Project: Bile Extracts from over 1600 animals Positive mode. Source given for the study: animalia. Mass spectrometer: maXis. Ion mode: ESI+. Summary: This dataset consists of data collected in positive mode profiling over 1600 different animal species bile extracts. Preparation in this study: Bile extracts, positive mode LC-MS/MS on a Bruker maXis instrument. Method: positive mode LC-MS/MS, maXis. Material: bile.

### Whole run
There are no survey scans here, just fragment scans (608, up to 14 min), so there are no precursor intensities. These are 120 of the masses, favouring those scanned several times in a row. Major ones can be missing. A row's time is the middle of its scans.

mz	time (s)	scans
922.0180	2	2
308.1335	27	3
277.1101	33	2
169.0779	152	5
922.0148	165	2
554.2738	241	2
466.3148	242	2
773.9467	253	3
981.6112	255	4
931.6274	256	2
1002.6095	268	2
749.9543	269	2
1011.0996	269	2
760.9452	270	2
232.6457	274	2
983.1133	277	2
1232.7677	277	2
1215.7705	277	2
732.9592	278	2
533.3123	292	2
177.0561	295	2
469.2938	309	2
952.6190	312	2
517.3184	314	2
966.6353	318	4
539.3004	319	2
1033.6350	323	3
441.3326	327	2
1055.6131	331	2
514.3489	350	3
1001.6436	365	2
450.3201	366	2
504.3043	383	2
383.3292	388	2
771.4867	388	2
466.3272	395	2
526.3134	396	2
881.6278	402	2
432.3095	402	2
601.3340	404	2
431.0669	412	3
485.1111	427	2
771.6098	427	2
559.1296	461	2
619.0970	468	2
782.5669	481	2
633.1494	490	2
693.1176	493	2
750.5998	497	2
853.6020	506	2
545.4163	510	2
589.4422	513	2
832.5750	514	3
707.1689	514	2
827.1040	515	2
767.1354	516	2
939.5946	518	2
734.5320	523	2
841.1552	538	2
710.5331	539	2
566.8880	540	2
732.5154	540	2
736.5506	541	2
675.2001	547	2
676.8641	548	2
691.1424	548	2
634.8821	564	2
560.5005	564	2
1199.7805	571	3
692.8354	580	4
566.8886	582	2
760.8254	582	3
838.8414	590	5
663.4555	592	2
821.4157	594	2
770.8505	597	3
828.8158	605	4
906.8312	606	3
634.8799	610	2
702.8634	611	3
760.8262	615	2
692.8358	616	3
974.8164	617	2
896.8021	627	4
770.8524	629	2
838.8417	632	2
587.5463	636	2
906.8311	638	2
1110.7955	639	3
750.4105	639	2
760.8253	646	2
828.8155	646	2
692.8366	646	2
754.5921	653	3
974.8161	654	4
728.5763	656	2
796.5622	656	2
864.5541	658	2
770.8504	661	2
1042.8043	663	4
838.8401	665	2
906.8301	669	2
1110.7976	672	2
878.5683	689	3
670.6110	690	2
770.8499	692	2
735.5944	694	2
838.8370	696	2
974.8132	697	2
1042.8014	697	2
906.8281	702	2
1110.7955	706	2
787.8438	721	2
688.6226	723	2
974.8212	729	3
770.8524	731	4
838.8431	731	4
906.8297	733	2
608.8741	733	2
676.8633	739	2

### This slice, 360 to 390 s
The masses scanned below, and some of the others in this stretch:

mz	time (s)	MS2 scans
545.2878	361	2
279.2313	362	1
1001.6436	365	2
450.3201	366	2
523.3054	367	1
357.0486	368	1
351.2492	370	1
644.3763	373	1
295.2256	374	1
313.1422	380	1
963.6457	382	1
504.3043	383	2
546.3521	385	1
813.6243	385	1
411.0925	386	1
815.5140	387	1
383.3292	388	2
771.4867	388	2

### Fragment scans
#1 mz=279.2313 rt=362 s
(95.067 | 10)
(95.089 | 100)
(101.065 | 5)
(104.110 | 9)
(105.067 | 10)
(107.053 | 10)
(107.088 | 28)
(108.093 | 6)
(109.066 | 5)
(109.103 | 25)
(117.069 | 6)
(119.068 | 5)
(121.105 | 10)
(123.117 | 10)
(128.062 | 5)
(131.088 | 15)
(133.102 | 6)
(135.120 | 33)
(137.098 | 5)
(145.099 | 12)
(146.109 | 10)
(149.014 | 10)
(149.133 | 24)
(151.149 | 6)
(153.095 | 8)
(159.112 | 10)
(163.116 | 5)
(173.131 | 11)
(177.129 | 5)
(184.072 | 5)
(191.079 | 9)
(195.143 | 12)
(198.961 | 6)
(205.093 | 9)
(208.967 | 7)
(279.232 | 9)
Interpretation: Ion formula C18H31O2+; adduct and structure open. This scan alone may not settle the call. Much of the strong signal is not assigned to this ion.

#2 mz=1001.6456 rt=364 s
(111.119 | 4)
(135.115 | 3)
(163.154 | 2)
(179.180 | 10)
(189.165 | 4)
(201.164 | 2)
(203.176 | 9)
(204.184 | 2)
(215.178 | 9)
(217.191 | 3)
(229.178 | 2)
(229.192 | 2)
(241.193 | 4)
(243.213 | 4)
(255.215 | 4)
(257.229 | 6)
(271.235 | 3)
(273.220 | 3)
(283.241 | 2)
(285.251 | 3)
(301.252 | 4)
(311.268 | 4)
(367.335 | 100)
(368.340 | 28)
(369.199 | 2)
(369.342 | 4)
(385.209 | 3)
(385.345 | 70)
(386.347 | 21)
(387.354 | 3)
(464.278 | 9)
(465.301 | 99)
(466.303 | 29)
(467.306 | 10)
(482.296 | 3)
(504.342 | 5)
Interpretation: Ion formula probably C54H97O12S2+.
Annotated peaks:
- 179.180 C13H23+
- 189.165 C14H21+
- 257.229 C19H29+
- 301.252 C21H33O+
- 367.335 C27H43+
- 385.345 C27H45O+
- 465.301 C30H41O4+

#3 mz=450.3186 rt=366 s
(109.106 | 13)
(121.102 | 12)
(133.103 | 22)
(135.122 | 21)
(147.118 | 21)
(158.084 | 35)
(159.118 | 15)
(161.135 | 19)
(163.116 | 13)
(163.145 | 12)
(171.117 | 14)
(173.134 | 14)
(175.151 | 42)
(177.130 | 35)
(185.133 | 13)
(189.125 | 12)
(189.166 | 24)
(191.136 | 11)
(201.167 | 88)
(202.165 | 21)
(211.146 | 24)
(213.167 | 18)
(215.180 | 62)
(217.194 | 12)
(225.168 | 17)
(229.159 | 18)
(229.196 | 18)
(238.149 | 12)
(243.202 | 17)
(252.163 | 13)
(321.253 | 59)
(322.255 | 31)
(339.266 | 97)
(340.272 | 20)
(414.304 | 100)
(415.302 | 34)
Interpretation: Likely Glycoursodeoxycholic acid, CC(CCC(=O)NCC(=O)O)C1CCC2C3C(O)CC4CC(O)CCC4(C)C3CCC12C (C26H43NO5, [M+H]+).
Annotated peaks:
- 121.102 C9H13+
- 133.103 C10H13+
- 147.118 C11H15+
- 159.118 C12H15+
- 171.117 C13H15+
- 173.134 C13H17+
- 177.130 C12H17O+
- 185.133 C14H17+
- 189.166 C14H21+
- 201.167 C15H21+
- 215.180 C16H23+
- 229.159 C16H21O+
- 229.196 C17H25+
- 252.163 C14H22NO3+
- 322.255 C23H32N+
- 414.304 C26H40NO3+
Possible structures for C26H43NO5 [M+H]+ (probability):
- Glycoursodeoxycholic acid, CC(CCC(=O)NCC(=O)O)C1CCC2C3C(O)CC4CC(O)CCC4(C)C3CCC12C: 81%
- glycodeoxycholic acid, CC(CCC(=O)NCC(=O)O)C1CCC2C3CCC4CC(O)CCC4(C)C3CC(O)C12C: 3%
- something else: 16%

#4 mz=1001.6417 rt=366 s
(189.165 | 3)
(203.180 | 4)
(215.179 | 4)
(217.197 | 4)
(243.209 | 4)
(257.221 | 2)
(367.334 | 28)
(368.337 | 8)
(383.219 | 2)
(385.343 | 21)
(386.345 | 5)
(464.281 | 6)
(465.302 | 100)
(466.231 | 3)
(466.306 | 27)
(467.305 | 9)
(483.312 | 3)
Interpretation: Ion formula probably C54H97O12S2+. Class: Steroids and steroid derivatives.
Possible structures for C27H48O6S [2M+H]+ (probability):
- CC(C)C(CCC(C)C1CCC2C3C(O)CC4CC(O)CCC4(C)C3CCC12C)OS(=O)(=O)O: 10%
- CC(CCCC(C)C1CCC2C3C(O)CC4CC(O)CCC4(C)C3CCC12C)COS(=O)(=O)O (in silico): 7%
- something else: 83%

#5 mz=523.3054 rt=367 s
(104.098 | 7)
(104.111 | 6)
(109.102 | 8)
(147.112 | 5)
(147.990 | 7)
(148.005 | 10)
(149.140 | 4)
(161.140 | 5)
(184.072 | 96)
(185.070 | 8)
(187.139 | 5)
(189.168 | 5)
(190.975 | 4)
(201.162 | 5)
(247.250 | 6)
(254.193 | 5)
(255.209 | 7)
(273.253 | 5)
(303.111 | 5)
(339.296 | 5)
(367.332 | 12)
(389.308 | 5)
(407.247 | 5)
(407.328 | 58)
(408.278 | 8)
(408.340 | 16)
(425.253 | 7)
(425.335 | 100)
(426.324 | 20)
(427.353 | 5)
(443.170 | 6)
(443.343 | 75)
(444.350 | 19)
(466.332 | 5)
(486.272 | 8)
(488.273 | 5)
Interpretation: Losses from the precursor: HPO3 to 443.343, H3PO4 to 425.335. Fragments with one fitting formula: 109.102 C8H13+.

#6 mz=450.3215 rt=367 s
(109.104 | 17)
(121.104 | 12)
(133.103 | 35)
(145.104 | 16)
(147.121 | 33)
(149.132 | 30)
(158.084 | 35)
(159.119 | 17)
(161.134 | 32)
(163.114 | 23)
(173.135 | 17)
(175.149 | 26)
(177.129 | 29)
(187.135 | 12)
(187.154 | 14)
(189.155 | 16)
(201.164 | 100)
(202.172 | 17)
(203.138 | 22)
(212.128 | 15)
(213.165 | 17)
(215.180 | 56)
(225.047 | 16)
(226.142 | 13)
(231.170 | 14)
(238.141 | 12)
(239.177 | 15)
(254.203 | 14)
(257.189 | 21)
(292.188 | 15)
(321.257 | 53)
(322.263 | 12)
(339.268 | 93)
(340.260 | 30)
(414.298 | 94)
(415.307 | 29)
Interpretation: Likely Glycoursodeoxycholic acid, CC(CCC(=O)NCC(=O)O)C1CCC2C3C(O)CC4CC(O)CCC4(C)C3CCC12C (C26H43NO5, [M+H]+). Class: Steroids and steroid derivatives.
Annotated peaks:
- 133.103 C10H13+
- 149.132 C11H17+
- 161.134 C12H17+
- 163.114 C11H15O+
- 173.135 C13H17+
- 175.149 C13H19+
- 177.129 C12H17O+
- 187.135 C10H19O3+
- 201.164 C15H21+
- 212.128 C11H18NO3+
- 213.165 C16H21+
- 215.180 C16H23+
- 321.257 C24H33+
- 339.268 C24H35O+
Possible structures for C26H43NO5 [M+H]+ (probability):
- Glycoursodeoxycholic acid, CC(CCC(=O)NCC(=O)O)C1CCC2C3C(O)CC4CC(O)CCC4(C)C3CCC12C: 81%
- glycodeoxycholic acid, CC(CCC(=O)NCC(=O)O)C1CCC2C3CCC4CC(O)CCC4(C)C3CC(O)C12C: 3%
- something else: 16%

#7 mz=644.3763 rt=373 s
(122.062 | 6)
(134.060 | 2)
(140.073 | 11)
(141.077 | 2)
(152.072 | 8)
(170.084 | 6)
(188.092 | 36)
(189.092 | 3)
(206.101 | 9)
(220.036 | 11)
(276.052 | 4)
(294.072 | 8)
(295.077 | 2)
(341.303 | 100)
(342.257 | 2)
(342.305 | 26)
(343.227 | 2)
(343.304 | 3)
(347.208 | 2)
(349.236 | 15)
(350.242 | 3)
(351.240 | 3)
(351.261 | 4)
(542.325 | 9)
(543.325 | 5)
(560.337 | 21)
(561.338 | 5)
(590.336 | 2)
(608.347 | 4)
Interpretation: C29H59NO12P+; most likely C29H58NO12P as [M+H]+. No structure assigned.

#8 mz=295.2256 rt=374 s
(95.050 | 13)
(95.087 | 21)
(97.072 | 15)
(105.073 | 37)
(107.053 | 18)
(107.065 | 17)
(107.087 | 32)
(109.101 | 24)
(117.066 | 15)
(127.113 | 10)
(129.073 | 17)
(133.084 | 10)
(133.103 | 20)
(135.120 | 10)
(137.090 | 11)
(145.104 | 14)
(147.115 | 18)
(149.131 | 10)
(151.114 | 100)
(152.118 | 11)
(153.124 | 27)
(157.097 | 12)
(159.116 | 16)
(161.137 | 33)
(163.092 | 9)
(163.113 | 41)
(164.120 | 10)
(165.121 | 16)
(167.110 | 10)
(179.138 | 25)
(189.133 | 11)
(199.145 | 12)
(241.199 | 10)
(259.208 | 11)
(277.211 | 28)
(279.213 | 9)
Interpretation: Ion formula probably C18H31O3+. Much of the strong signal is not assigned to this ion.

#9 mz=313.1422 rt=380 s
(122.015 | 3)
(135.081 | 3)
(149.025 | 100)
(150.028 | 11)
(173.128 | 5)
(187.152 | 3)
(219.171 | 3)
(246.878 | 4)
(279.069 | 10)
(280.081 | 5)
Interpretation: [M+H]+ of C19H20O4; a weak lead is Benzyl butyl phthalate, CCCCOC(=O)c1ccccc1C(=O)OCc1ccccc1 or something close to it.
Annotated peaks:
- 149.025 C8H5O3+
Possible structures for C19H20O4 [M+H]+ (probability):
- Benzyl butyl phthalate, CCCCOC(=O)c1ccccc1C(=O)OCc1ccccc1: 46%
- something else: 54%

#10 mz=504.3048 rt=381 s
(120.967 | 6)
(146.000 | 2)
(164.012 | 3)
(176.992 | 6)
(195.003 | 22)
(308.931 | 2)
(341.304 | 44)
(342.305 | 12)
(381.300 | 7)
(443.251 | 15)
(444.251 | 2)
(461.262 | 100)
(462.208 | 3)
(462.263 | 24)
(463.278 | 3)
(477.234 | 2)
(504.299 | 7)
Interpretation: Lipid LPE 18:0 (C23H48NO7P, [M+Na]+), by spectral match.
Annotated peaks:
- 176.992 C3H7NaO5P+
- 195.003 C3H9NaO6P+
- 341.304 C21H41O3+
- 381.300 C21H42NaO4+
- 461.262 C21H43NaO7P+

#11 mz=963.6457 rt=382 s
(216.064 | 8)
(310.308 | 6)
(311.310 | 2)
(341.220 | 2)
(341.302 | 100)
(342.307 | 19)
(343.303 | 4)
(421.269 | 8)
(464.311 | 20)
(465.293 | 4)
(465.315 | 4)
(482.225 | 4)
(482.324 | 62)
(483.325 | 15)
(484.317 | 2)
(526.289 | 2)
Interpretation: Ion formula C46H97N2O14P2+; adduct and structure open.

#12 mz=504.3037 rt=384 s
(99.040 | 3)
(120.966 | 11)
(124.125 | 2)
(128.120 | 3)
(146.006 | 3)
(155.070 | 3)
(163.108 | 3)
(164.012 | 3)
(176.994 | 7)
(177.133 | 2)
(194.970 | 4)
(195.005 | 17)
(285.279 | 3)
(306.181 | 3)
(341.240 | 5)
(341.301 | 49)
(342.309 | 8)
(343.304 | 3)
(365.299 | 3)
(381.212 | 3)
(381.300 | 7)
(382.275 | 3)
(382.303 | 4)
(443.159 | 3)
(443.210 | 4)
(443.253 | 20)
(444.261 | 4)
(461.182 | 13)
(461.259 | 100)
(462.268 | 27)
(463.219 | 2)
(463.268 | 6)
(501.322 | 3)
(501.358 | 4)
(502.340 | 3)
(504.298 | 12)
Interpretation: Tentatively the lipid LPE 18:0 (C23H48NO7P, [M+Na]+).

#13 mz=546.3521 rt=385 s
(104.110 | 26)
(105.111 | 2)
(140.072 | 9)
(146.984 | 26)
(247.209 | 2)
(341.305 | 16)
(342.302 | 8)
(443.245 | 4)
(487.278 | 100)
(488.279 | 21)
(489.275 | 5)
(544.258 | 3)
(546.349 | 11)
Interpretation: [M+Na]+ of C26H54NO7P. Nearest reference: LPC 18:0; the fit is partial.
Annotated peaks:
- 146.984 C4H4O4P+
- 341.305 C21H41O3+
- 487.278 C23H45NaO7P+

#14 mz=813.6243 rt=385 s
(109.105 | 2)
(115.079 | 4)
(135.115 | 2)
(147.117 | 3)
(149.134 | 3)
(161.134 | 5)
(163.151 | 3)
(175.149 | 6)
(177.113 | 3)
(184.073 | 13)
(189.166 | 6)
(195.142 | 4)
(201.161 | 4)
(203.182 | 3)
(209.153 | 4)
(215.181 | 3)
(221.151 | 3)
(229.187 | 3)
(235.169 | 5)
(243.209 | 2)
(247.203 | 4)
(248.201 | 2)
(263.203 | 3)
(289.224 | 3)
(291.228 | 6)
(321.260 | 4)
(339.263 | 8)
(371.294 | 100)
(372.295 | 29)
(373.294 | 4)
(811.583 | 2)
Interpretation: Ion formula C50H85O8+; adduct and structure open. Class: Steroids and steroid derivatives.
Annotated peaks:
- 161.134 C12H17+
- 175.149 C13H19+
- 189.166 C14H21+
- 209.153 C13H21O2+
- 235.169 C15H23O2+
- 371.294 C25H39O2+
Possible structures for C25H42O4 [2M+H]+ (probability):
- COC(=O)CCC(C)C1CCC2C3CC(O)C4CC(O)CCC4(C)C3CCC12C: 21%
- COC(=O)CCC(C)C1CCC2C3C(O)CC4CC(O)CCC4(C)C3CCC12C: 14%
- Methyl Deoxycholate, COC(=O)CCC(C)C1CCC2C3CCC4CC(O)CCC4(C)C3CC(O)C12C: 4%
- COC(=O)CCC(C)C1CCC2C3CCC4CC(O)CCC4(C)C3C(O)CC12C: 4%
- COC(=O)CCC(C)C1CCC2C3CCC4(O)CC(O)CCC4(C)C3CCC12C: 3%
- something else: 54%

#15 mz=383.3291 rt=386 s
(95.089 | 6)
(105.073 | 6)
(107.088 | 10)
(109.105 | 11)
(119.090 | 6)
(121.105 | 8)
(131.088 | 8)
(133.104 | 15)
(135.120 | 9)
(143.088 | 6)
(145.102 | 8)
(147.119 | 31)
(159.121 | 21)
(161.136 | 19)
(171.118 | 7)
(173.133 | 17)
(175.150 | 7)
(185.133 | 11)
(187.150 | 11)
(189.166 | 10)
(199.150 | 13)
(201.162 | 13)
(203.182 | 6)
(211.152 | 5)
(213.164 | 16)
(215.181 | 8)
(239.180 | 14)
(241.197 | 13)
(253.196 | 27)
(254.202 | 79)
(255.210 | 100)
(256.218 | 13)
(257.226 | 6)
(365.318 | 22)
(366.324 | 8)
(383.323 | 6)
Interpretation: Ion formula C27H43O+; adduct and structure open. Class: Steroids and steroid derivatives.
Annotated peaks:
- 145.102 C11H13+
- 147.119 C11H15+
- 171.118 C13H15+
- 173.133 C13H17+
- 175.150 C13H19+
- 185.133 C14H17+
- 187.150 C14H19+
- 189.166 C14H21+
- 199.150 C15H19+
- 203.182 C15H23+
- 213.164 C16H21+
- 215.181 C16H23+
- 239.180 C18H23+
- 241.197 C18H25+
- 253.196 C19H25+
- 255.210 C19H27+
- 257.226 C19H29+

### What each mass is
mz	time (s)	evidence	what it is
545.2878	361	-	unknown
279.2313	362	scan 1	probably C18H31O2+ (the spectrum may be mixed)
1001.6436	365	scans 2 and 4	tentatively C54H97O12S2+
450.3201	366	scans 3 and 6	likely Glycoursodeoxycholic acid, C26H43NO5 [M+H]+
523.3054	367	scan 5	unknown
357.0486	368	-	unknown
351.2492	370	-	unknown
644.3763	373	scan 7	probably C29H58NO12P [M+H]+
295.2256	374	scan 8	tentatively C18H31O3+ (the spectrum may be mixed)
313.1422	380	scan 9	tentatively Benzyl butyl phthalate or an isomer, C19H20O4 [M+H]+, usually a lab contaminant
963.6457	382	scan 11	probably C46H97N2O14P2+
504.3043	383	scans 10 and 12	putatively LPE 18:0, C23H48NO7P [M+Na]+
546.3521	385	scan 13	tentatively LPC 18:0 or an isomer, C26H54NO7P [M+Na]+
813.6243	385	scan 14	C50H85O8+
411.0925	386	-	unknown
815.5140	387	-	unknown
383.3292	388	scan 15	C27H43O+
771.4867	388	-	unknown